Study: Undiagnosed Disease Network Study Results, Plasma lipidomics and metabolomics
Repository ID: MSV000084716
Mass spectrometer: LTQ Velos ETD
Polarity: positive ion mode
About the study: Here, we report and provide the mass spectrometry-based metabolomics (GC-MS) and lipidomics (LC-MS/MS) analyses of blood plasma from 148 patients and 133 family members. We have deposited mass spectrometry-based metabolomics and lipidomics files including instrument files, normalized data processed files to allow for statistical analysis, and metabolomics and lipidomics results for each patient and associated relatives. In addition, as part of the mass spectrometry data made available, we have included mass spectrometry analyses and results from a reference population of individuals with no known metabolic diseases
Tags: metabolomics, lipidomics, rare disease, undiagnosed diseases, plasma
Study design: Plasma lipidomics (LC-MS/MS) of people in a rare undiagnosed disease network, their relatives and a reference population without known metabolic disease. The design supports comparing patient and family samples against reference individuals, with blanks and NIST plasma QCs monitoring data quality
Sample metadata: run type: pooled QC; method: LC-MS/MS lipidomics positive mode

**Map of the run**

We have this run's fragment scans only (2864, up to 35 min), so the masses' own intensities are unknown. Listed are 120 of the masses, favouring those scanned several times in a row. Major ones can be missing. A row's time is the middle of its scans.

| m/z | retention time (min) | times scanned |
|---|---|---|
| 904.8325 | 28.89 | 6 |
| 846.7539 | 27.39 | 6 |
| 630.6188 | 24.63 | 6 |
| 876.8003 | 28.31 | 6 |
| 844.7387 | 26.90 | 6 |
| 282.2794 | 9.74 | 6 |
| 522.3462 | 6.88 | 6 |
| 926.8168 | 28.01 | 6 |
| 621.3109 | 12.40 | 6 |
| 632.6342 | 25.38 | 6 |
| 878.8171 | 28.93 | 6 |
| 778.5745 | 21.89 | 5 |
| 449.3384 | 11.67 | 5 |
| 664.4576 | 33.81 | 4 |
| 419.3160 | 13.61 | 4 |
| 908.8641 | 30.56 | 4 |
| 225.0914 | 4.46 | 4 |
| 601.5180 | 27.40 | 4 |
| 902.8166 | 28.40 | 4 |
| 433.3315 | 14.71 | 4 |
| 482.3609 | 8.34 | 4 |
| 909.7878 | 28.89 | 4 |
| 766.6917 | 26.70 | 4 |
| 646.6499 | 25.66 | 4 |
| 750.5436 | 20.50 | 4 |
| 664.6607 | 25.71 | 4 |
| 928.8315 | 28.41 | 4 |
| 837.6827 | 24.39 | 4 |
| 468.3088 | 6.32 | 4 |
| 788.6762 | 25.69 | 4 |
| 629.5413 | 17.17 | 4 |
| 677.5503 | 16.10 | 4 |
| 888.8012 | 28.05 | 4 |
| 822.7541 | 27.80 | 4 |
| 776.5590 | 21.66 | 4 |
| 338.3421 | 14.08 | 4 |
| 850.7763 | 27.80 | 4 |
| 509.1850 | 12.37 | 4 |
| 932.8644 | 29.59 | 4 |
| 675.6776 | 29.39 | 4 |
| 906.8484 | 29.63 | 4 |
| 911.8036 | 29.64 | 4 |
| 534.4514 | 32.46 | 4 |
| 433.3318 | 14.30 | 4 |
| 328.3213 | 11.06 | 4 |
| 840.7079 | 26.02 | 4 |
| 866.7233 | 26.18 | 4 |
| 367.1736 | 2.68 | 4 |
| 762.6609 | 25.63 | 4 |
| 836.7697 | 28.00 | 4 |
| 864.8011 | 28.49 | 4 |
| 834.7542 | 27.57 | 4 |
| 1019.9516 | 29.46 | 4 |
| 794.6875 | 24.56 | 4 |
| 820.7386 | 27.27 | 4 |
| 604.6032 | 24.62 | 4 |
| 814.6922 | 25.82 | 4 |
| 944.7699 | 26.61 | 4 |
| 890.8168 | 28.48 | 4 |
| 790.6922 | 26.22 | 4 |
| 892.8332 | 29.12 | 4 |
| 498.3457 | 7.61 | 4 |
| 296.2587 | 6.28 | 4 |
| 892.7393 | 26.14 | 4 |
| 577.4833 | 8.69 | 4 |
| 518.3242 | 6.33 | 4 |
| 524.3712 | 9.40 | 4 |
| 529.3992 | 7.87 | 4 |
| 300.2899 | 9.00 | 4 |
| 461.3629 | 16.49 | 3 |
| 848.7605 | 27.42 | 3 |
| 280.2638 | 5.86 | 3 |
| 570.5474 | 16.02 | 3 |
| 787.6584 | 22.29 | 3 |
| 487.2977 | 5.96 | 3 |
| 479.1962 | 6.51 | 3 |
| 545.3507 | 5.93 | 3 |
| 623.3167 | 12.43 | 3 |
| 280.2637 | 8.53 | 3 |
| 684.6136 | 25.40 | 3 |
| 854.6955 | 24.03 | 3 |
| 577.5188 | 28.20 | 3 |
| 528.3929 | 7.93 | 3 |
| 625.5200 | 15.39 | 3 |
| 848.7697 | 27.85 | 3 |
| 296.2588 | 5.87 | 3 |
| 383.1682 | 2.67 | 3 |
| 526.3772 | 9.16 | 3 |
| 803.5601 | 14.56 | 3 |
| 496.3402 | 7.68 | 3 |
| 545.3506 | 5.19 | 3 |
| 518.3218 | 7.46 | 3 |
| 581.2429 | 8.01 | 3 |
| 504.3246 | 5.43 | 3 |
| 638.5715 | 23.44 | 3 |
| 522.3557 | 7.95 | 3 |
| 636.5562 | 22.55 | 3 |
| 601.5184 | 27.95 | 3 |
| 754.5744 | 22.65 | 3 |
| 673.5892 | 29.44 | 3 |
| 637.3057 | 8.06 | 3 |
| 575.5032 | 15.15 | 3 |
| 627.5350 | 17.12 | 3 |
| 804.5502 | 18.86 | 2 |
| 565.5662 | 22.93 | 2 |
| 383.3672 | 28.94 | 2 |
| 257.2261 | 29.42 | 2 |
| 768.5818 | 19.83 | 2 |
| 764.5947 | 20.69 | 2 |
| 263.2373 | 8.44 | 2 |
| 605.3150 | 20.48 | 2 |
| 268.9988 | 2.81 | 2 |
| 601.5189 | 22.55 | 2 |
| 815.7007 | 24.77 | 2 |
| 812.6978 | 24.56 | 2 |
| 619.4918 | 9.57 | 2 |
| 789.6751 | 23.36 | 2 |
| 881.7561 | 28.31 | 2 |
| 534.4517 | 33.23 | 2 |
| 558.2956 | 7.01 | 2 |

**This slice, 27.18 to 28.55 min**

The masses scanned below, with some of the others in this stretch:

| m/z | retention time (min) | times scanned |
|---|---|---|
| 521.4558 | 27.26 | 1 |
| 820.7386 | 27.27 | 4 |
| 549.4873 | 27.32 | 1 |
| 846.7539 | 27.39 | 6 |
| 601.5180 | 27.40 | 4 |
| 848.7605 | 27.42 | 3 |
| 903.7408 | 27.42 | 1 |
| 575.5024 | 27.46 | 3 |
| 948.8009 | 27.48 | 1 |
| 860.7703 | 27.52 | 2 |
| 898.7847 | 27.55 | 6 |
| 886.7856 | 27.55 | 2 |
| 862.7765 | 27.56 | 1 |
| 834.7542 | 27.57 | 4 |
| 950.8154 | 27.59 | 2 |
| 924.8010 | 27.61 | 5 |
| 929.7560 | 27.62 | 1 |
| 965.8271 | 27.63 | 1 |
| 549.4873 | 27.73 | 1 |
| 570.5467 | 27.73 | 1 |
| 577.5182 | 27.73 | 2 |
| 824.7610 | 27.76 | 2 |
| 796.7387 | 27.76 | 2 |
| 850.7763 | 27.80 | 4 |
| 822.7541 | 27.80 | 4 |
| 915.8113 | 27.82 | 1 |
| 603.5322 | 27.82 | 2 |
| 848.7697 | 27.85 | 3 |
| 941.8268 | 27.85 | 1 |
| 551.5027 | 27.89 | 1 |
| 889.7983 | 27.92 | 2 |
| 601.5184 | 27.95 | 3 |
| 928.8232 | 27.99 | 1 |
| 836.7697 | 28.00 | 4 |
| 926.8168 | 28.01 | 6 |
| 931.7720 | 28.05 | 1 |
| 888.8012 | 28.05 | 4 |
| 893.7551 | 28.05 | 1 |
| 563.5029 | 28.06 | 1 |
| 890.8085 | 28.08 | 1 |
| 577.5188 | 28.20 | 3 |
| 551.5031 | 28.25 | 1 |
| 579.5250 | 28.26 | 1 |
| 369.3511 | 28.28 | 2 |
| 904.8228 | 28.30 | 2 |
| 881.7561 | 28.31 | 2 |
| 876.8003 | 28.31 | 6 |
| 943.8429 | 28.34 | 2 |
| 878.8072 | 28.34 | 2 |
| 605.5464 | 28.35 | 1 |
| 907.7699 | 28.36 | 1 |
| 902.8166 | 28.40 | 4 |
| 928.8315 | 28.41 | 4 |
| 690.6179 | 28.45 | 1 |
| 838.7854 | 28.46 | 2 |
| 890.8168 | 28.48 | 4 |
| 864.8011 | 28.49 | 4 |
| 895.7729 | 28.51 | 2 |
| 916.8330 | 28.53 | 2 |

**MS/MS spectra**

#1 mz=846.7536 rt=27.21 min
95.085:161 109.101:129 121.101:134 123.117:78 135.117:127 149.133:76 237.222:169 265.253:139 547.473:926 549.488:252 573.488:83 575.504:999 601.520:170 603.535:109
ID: [M+NH4]+ of TG 50:3, C53H96O6 (rule-based lipid annotation). Sum composition; the individual chains are not resolved.
Peak assignments:
- 95.085 C7H11+
- 109.101 C8H13+
- 121.101 C9H13+
- 123.117 C9H15+
- 135.117 C10H15+
- 149.133 C11H17+
- 237.222 C16H29O+
- 265.253 C18H33O+
- 547.473 C35H63O4+
- 549.488 C35H65O4+
- 573.488 C37H65O4+
- 575.504 C37H67O4+
- 601.520 C39H69O4+
- 603.535 C39H71O4+

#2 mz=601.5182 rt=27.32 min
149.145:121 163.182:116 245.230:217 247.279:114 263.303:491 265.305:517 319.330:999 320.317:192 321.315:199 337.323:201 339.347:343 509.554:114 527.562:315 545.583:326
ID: Ion formula probably C39H69O4+.

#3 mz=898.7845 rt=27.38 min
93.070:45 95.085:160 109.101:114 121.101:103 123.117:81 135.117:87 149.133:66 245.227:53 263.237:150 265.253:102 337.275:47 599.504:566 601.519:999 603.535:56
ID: triacylglycerol; TG 54:5; C57H100O6; [M+NH4]+.
Peak assignments:
- 93.070 C7H9+
- 95.085 C7H11+
- 109.101 C8H13+
- 121.101 C9H13+
- 123.117 C9H15+
- 135.117 C10H15+
- 149.133 C11H17+
- 245.227 C18H29+
- 263.237 C18H31O+
- 265.253 C18H33O+
- 337.275 C21H37O3+
- 599.504 C39H67O4+
- 601.519 C39H69O4+
- 603.535 C39H71O4+

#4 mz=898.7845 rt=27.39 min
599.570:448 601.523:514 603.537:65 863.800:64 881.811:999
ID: Ion formula probably C57H104NO6+. Some main peaks are unassigned, so the spectrum may be mixed.

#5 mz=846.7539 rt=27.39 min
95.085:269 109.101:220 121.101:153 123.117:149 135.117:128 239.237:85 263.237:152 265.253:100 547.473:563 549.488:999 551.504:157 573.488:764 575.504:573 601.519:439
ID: Level 3: TG 50:3 | C53H96O6 | [M+NH4]+.
Peak assignments:
- 95.085 C7H11+
- 109.101 C8H13+
- 121.101 C9H13+
- 123.117 C9H15+
- 135.117 C10H15+
- 239.237 C16H31O+
- 263.237 C18H31O+
- 265.253 C18H33O+
- 547.473 C35H63O4+
- 549.488 C35H65O4+
- 551.504 C35H67O4+
- 573.488 C37H65O4+
- 575.504 C37H67O4+
- 601.519 C39H69O4+

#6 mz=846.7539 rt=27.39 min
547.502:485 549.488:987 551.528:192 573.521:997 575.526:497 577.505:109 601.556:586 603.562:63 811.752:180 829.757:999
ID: Ion formula probably C53H100NO6+.

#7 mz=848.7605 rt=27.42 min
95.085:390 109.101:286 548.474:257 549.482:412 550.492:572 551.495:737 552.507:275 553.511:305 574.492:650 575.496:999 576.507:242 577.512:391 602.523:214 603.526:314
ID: Ion formula C53H100NO6+; adduct and structure open. What was isolated is the M+2 isotope of that ion.

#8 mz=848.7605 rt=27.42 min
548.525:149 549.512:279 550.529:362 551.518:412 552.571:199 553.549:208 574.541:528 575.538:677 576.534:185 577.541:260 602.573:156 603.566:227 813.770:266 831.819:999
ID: Ion formula probably C53H100NO6+. What was isolated is the M+2 isotope of that ion.

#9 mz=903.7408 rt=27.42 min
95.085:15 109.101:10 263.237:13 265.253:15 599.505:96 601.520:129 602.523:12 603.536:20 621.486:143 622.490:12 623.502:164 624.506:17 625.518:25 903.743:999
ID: C57H100NaO6+; most likely C57H100O6 as [M+Na]+. No structure assigned. (p = 0.99).
Peak assignments:
- 95.085 C7H11+
- 109.101 C8H13+
- 263.237 C18H31O+
- 265.253 C18H33O+
- 599.505 C39H67O4+
- 601.520 C39H69O4+
- 603.536 C39H71O4+
- 903.743 precursor

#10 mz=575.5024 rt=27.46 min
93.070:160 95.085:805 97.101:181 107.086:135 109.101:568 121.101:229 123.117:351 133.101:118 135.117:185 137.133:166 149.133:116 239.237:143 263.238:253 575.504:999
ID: C37H67O4+; most likely C37H68O5 as [M+H-H2O]+. No structure assigned. (p = 0.95).
Peak assignments:
- 93.070 C7H9+
- 95.085 C7H11+
- 97.101 C7H13+
- 107.086 C8H11+
- 109.101 C8H13+
- 121.101 C9H13+
- 123.117 C9H15+
- 133.101 C10H13+
- 135.117 C10H15+
- 137.133 C10H17+
- 149.133 C11H17+
- 239.237 C16H31O+
- 263.238 C18H31O+
- 575.504 precursor

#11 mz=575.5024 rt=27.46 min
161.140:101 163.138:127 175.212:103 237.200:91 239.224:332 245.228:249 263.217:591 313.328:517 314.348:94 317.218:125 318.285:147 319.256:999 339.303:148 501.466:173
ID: Ion formula C37H67O4+; adduct and structure open. This scan alone may not settle the call.

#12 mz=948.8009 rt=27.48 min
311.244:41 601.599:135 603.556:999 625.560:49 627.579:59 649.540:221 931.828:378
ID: Ion formula probably C61H106NO6+.
Peak assignments:
- 603.556 C36H75O6+
- 649.540 C40H73O6+

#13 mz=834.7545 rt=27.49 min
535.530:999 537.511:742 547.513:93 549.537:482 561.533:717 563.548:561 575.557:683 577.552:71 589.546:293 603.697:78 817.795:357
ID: Ion formula probably C52H100NO6+.

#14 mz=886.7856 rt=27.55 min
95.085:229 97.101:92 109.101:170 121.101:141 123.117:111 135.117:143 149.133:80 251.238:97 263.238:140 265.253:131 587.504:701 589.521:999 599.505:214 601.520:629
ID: Lipid: TG 53:4 (C56H100O6, [M+NH4]+).
Peak assignments:
- 95.085 C7H11+
- 97.101 C7H13+
- 109.101 C8H13+
- 121.101 C9H13+
- 123.117 C9H15+
- 135.117 C10H15+
- 149.133 C11H17+
- 251.238 C17H31O+
- 263.238 C18H31O+
- 265.253 C18H33O+
- 587.504 C38H67O4+
- 589.521 C38H69O4+
- 599.505 C39H67O4+
- 601.520 C39H69O4+

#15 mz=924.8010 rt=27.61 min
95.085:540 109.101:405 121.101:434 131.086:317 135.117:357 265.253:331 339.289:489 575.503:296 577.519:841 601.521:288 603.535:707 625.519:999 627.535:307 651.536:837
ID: Lipid: TG 56:6 (C59H102O6, [M+NH4]+). Only the total of carbons and double bonds is known.
Peak assignments:
- 95.085 C7H11+
- 109.101 C8H13+
- 121.101 C9H13+
- 131.086 C10H11+
- 135.117 C10H15+
- 265.253 C18H33O+
- 339.289 C21H39O3+
- 575.503 C37H67O4+
- 577.519 C37H69O4+
- 601.521 C39H69O4+
- 603.535 C39H71O4+
- 625.519 C41H69O4+
- 627.535 C41H71O4+
- 651.536 C43H71O4+

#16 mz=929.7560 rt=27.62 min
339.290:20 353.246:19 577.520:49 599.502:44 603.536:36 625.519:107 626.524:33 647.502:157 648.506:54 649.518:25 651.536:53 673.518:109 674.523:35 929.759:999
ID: Appears at about the same time as scan 15, and together they fit one molecule, C59H102O6, as [M+NH4]+ there and [M+Na]+ here. That would make the ion C59H102NaO6+.
Peak assignments:
- 339.290 C21H39O3+
- 353.246 C22H34NaO2+
- 577.520 C37H69O4+
- 603.536 C39H71O4+
- 651.536 C43H71O4+
- 673.518 C43H70NaO4+
- 929.759 precursor

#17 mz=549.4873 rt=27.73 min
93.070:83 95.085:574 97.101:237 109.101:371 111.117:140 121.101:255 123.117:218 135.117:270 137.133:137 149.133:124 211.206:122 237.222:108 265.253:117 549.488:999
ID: Ion formula C35H65O4+; adduct and structure open. (p = 0.99).
Peak assignments:
- 93.070 C7H9+
- 95.085 C7H11+
- 97.101 C7H13+
- 109.101 C8H13+
- 111.117 C8H15+
- 121.101 C9H13+
- 123.117 C9H15+
- 135.117 C10H15+
- 137.133 C10H17+
- 149.133 C11H17+
- 211.206 C14H27O+
- 237.222 C16H29O+
- 265.253 C18H33O+
- 549.488 precursor

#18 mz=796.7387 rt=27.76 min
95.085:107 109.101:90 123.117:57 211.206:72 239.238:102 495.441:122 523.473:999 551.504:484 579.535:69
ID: Lipid: TG 46:0 (C49H94O6, [M+NH4]+).
Peak assignments:
- 95.085 C7H11+
- 109.101 C8H13+
- 123.117 C9H15+
- 211.206 C14H27O+
- 239.238 C16H31O+
- 495.441 C31H59O4+
- 523.473 C33H63O4+
- 551.504 C35H67O4+
- 579.535 C37H71O4+

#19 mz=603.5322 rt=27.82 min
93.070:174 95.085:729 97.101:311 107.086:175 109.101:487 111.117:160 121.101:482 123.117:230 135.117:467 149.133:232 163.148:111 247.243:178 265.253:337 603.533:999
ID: Ion formula C39H71O4+; adduct and structure open. (p = 1.00). Class: Glycerolipids.
Peak assignments:
- 93.070 C7H9+
- 95.085 C7H11+
- 97.101 C7H13+
- 107.086 C8H11+
- 109.101 C8H13+
- 111.117 C8H15+
- 121.101 C9H13+
- 123.117 C9H15+
- 135.117 C10H15+
- 149.133 C11H17+
- 163.148 C12H19+
- 247.243 C18H31+
- 265.253 C18H33O+
- 603.533 precursor

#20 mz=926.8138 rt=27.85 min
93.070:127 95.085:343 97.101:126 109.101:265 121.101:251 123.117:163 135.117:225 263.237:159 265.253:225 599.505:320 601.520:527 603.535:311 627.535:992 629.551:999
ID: [M+NH4]+ of TG 56:5, C59H104O6 (rule-based lipid annotation). Only the total of carbons and double bonds is known.
Peak assignments:
- 93.070 C7H9+
- 95.085 C7H11+
- 97.101 C7H13+
- 109.101 C8H13+
- 121.101 C9H13+
- 123.117 C9H15+
- 135.117 C10H15+
- 263.237 C18H31O+
- 265.253 C18H33O+
- 599.505 C39H67O4+
- 601.520 C39H69O4+
- 603.535 C39H71O4+
- 627.535 C41H71O4+
- 629.551 C41H73O4+

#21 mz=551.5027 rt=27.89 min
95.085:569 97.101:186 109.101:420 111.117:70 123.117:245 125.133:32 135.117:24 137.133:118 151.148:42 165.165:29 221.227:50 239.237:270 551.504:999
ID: Ion formula C35H67O4+; adduct and structure open. (p = 1.00).
Peak assignments:
- 95.085 C7H11+
- 97.101 C7H13+
- 109.101 C8H13+
- 111.117 C8H15+
- 123.117 C9H15+
- 125.133 C9H17+
- 135.117 C10H15+
- 137.133 C10H17+
- 151.148 C11H19+
- 165.165 C12H21+
- 221.227 C16H29+
- 239.237 C16H31O+
- 551.504 precursor

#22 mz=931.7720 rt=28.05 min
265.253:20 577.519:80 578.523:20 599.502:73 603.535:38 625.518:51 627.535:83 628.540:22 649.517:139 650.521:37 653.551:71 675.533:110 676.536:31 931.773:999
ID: Elutes with scan 20, and the two masses fit one molecule, C59H104O6, as [M+NH4]+ there and [M+Na]+ here. The ion is then C59H104NaO6+.
Peak assignments:
- 265.253 C18H33O+
- 603.535 C39H71O4+
- 675.533 C43H72NaO4+
- 931.773 precursor

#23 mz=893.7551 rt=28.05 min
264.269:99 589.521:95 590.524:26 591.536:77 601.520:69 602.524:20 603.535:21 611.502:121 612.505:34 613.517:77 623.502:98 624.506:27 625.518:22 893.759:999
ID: C56H102NaO6+; most likely C56H102O6 as [M+Na]+. No structure assigned. (p = 0.96).
Peak assignments:
- 589.521 C38H69O4+
- 591.536 C38H71O4+
- 601.520 C39H69O4+
- 603.535 C39H71O4+
- 613.517 C38H70NaO4+
- 623.502 C39H68NaO4+
- 893.759 precursor

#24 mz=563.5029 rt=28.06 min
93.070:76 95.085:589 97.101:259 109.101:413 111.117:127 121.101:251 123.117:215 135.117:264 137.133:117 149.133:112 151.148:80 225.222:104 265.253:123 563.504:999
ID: Ion formula C36H67O4+; adduct and structure open. (p = 0.99).
Peak assignments:
- 93.070 C7H9+
- 95.085 C7H11+
- 97.101 C7H13+
- 109.101 C8H13+
- 111.117 C8H15+
- 121.101 C9H13+
- 123.117 C9H15+
- 135.117 C10H15+
- 137.133 C10H17+
- 149.133 C11H17+
- 151.148 C11H19+
- 225.222 C15H29O+
- 265.253 C18H33O+
- 563.504 precursor

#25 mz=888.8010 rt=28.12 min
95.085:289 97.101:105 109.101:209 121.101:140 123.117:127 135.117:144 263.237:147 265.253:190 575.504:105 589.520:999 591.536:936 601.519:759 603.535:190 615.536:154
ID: Appears at about the same time as scan 23, and the two masses fit one molecule, C56H102O6, as [M+Na]+ there and [M+NH4]+ here. Lipid: TG 53:3 (C56H102O6, [M+NH4]+).
Peak assignments:
- 95.085 C7H11+
- 97.101 C7H13+
- 109.101 C8H13+
- 121.101 C9H13+
- 123.117 C9H15+
- 135.117 C10H15+
- 263.237 C18H31O+
- 265.253 C18H33O+
- 575.504 C37H67O4+
- 589.520 C38H69O4+
- 591.536 C38H71O4+
- 601.519 C39H69O4+
- 603.535 C39H71O4+
- 615.536 C40H71O4+

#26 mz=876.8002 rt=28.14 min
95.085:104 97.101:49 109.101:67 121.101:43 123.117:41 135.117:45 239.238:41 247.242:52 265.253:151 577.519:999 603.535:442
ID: triacylglycerol; TG 52:2; C55H102O6; [M+NH4]+. Only the total of carbons and double bonds is known.
Peak assignments:
- 95.085 C7H11+
- 97.101 C7H13+
- 109.101 C8H13+
- 121.101 C9H13+
- 123.117 C9H15+
- 135.117 C10H15+
- 239.238 C16H31O+
- 247.242 C18H31+
- 265.253 C18H33O+
- 577.519 C37H69O4+
- 603.535 C39H71O4+

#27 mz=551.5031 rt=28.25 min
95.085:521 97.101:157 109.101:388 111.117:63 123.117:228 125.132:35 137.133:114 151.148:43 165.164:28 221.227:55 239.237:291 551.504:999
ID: Ion formula C35H67O4+; adduct and structure open. (p = 1.00).
Peak assignments:
- 95.085 C7H11+
- 97.101 C7H13+
- 109.101 C8H13+
- 111.117 C8H15+
- 123.117 C9H15+
- 125.132 C9H17+
- 137.133 C10H17+
- 151.148 C11H19+
- 165.164 C12H21+
- 221.227 C16H29+
- 239.237 C16H31O+
- 551.504 precursor

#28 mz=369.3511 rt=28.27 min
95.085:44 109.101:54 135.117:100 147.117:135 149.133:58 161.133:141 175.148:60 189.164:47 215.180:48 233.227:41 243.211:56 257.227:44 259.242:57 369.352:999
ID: Ion formula C27H45+; adduct and structure open. (p = 1.00). Class: Steroids and steroid derivatives.
Peak assignments:
- 95.085 C7H11+
- 109.101 C8H13+
- 135.117 C10H15+
- 147.117 C11H15+
- 149.133 C11H17+
- 161.133 C12H17+
- 175.148 C13H19+ (C14H26 lost)
- 189.164 C14H21+ (C13H24 lost)
- 215.180 C16H23+ (C11H22 lost)
- 233.227 C17H29+ (C10H16 lost)
- 243.211 C18H27+ (C9H18 lost)
- 257.227 C19H29+ (C8H16 lost)
- 259.242 C19H31+ (C8H14 lost)
- 369.352 precursor

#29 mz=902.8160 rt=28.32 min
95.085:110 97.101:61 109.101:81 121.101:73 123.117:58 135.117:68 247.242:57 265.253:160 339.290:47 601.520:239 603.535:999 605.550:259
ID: Lipid: TG 54:3 (C57H104O6, [M+NH4]+). Sum composition; the individual chains are not resolved.
Peak assignments:
- 95.085 C7H11+
- 97.101 C7H13+
- 109.101 C8H13+
- 121.101 C9H13+
- 123.117 C9H15+
- 135.117 C10H15+
- 247.242 C18H31+
- 265.253 C18H33O+
- 339.290 C21H39O3+
- 601.520 C39H69O4+
- 603.535 C39H71O4+
- 605.550 C39H73O4+

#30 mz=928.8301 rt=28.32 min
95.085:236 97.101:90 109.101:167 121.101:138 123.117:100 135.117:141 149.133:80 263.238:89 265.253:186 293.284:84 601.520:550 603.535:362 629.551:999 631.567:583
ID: Lipid: TG 56:4 (C59H106O6, [M+NH4]+). Sum composition; the individual chains are not resolved.
Peak assignments:
- 95.085 C7H11+
- 97.101 C7H13+
- 109.101 C8H13+
- 121.101 C9H13+
- 123.117 C9H15+
- 135.117 C10H15+
- 149.133 C11H17+
- 263.238 C18H31O+
- 265.253 C18H33O+
- 293.284 C20H37O+
- 601.520 C39H69O4+
- 603.535 C39H71O4+
- 629.551 C41H73O4+
- 631.567 C41H75O4+

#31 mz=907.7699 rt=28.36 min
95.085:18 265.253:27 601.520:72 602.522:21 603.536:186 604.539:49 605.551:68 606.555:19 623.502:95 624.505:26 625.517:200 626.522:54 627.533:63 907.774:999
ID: Comes out with scan 29, and the two masses fit one molecule, C57H104O6, as [M+NH4]+ there and [M+Na]+ here. So this ion is probably C57H104NaO6+.
Peak assignments:
- 95.085 C7H11+
- 265.253 C18H33O+
- 601.520 C39H69O4+
- 603.536 C39H71O4+
- 605.551 C39H73O4+
- 623.502 C39H68NaO4+
- 907.774 precursor

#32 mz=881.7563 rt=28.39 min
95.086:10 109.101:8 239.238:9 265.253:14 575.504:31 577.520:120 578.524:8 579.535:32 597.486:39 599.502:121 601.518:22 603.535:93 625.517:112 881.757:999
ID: This mass peaks at the same time as that of scan 26, and the two masses fit one molecule, C55H102O6, as [M+NH4]+ there and [M+Na]+ here. So this ion is probably C55H102NaO6+.
Peak assignments:
- 95.086 C7H11+
- 109.101 C8H13+
- 239.238 C16H31O+
- 265.253 C18H33O+
- 575.504 C37H67O4+
- 577.520 C37H69O4+
- 597.486 C37H66NaO4+
- 603.535 C39H71O4+
- 625.517 C39H70NaO4+
- 881.757 precursor

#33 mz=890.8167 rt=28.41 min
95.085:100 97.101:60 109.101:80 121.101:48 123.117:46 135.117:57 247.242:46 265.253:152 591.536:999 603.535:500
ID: Level 3: TG 53:2 | C56H104O6 | [M+NH4]+.
Peak assignments:
- 95.085 C7H11+
- 97.101 C7H13+
- 109.101 C8H13+
- 121.101 C9H13+
- 123.117 C9H15+
- 135.117 C10H15+
- 247.242 C18H31+
- 265.253 C18H33O+
- 591.536 C38H71O4+
- 603.535 C39H71O4+

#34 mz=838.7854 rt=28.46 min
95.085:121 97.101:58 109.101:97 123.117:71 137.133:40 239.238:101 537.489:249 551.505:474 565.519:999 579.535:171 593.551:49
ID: triacylglycerol; TG 49:0; C52H100O6; [M+NH4]+. Sum composition; the individual chains are not resolved.
Peak assignments:
- 95.085 C7H11+
- 97.101 C7H13+
- 109.101 C8H13+
- 123.117 C9H15+
- 137.133 C10H17+
- 239.238 C16H31O+
- 537.489 C34H65O4+
- 551.505 C35H67O4+
- 565.519 C36H69O4+
- 579.535 C37H71O4+
- 593.551 C38H73O4+

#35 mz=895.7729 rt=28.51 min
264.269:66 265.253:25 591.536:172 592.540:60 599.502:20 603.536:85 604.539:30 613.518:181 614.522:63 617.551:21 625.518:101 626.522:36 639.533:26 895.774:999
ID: Elutes with scan 33, and the two masses fit one molecule, C56H104O6, as [M+NH4]+ there and [M+Na]+ here. The ion is then C56H104NaO6+.
Peak assignments:
- 265.253 C18H33O+
- 591.536 C38H71O4+
- 603.536 C39H71O4+
- 617.551 C40H73O4+
- 625.518 C39H70NaO4+
- 639.533 C40H72NaO4+
- 895.774 precursor

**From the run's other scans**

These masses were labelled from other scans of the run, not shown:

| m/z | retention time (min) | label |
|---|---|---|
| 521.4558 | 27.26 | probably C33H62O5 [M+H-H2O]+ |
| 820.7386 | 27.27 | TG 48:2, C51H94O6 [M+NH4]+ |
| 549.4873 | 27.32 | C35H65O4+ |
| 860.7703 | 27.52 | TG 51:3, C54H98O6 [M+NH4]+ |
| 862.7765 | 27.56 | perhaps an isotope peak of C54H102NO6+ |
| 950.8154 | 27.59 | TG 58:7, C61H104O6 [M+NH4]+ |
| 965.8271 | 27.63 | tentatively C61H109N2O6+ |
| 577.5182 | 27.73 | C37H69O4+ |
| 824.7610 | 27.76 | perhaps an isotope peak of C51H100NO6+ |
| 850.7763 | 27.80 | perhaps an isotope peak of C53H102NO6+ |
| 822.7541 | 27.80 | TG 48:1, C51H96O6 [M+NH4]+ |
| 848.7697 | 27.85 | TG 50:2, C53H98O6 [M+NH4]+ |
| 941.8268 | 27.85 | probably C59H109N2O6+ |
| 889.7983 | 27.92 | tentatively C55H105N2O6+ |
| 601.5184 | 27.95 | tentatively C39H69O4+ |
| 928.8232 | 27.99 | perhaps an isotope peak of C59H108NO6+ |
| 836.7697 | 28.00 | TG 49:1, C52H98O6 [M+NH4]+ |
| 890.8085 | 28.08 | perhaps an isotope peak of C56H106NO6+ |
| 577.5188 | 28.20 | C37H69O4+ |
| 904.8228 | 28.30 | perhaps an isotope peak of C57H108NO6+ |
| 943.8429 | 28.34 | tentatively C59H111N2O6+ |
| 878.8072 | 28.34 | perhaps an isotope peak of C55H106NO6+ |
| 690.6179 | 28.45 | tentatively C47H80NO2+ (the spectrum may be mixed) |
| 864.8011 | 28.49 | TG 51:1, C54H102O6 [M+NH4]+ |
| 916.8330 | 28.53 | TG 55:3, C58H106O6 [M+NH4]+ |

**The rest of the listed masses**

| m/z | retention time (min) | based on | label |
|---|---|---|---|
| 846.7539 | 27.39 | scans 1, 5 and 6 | TG 50:3, C53H96O6 [M+NH4]+ |
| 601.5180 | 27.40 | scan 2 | tentatively C39H69O4+ |
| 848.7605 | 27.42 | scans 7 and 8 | perhaps an isotope peak of C53H100NO6+ |
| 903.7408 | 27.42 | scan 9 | probably C57H100O6 [M+Na]+ |
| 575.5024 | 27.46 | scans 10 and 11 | probably C37H68O5 [M+H-H2O]+ |
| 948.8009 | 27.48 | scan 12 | tentatively C61H106NO6+ |
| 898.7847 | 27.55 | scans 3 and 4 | TG 54:5, C57H100O6 [M+NH4]+ |
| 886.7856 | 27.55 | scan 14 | TG 53:4, C56H100O6 [M+NH4]+ |
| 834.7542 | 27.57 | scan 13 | tentatively C52H100NO6+ |
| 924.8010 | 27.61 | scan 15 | TG 56:6, C59H102O6 [M+NH4]+ |
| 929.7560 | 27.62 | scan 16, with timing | probably [M+Na]+ of the molecule that gives 924.8010 (TG 56:6) |
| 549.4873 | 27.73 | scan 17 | C35H65O4+ |
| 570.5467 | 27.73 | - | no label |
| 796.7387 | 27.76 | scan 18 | TG 46:0, C49H94O6 [M+NH4]+ |
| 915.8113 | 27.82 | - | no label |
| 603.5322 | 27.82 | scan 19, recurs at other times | C39H71O4+ (perhaps background, or a peak's tail) |
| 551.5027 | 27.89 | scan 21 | C35H67O4+ |
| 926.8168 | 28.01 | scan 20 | TG 56:5, C59H104O6 [M+NH4]+ |
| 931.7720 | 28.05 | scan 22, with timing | probably [M+Na]+ of the molecule that gives 926.8168 (TG 56:5) |
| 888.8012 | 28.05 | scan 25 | TG 53:3, C56H102O6 [M+NH4]+ |
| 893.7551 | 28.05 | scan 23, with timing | probably [M+Na]+ of the molecule that gives 888.8012 (TG 53:3) |
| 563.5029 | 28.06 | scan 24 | C36H67O4+ |
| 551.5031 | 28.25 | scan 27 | C35H67O4+ |
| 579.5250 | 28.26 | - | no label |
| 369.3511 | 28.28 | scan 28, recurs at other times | C27H45+ (perhaps background, or a peak's tail) |
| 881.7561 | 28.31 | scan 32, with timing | probably [M+Na]+ of the molecule that gives 876.8003 (TG 52:2) |
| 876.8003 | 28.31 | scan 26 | TG 52:2, C55H102O6 [M+NH4]+ |
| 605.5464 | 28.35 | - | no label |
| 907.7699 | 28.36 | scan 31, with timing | probably [M+Na]+ of the molecule that gives 902.8166 (TG 54:3) |
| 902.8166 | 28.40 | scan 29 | TG 54:3, C57H104O6 [M+NH4]+ |
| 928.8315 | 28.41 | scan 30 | TG 56:4, C59H106O6 [M+NH4]+ |
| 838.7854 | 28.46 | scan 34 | TG 49:0, C52H100O6 [M+NH4]+ |
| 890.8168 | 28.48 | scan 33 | TG 53:2, C56H104O6 [M+NH4]+ |
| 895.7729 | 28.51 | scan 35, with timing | probably [M+Na]+ of the molecule that gives 890.8168 (TG 53:2) |

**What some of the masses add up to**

- At 27.61 min, 2 masses probably come from one molecule, TG 56:6 (C59H102O6): 924.8010 [M+NH4]+ and 929.7560 [M+Na]+.
- At 28.01 min, 2 masses probably come from one molecule, TG 56:5 (C59H104O6): 926.8168 [M+NH4]+ and 931.7720 [M+Na]+.
- At 28.05 min, 2 masses probably come from one molecule, TG 53:3 (C56H102O6): 888.8012 [M+NH4]+ and 893.7551 [M+Na]+.
- At 28.31 min, 2 masses probably come from one molecule, TG 52:2 (C55H102O6): 876.8003 [M+NH4]+ and 881.7561 [M+Na]+.
- At 28.40 min, 2 masses probably come from one molecule, TG 54:3 (C57H104O6): 902.8166 [M+NH4]+ and 907.7699 [M+Na]+.
- At 28.48 min, 2 masses probably come from one molecule, TG 53:2 (C56H104O6): 890.8168 [M+NH4]+ and 895.7729 [M+Na]+.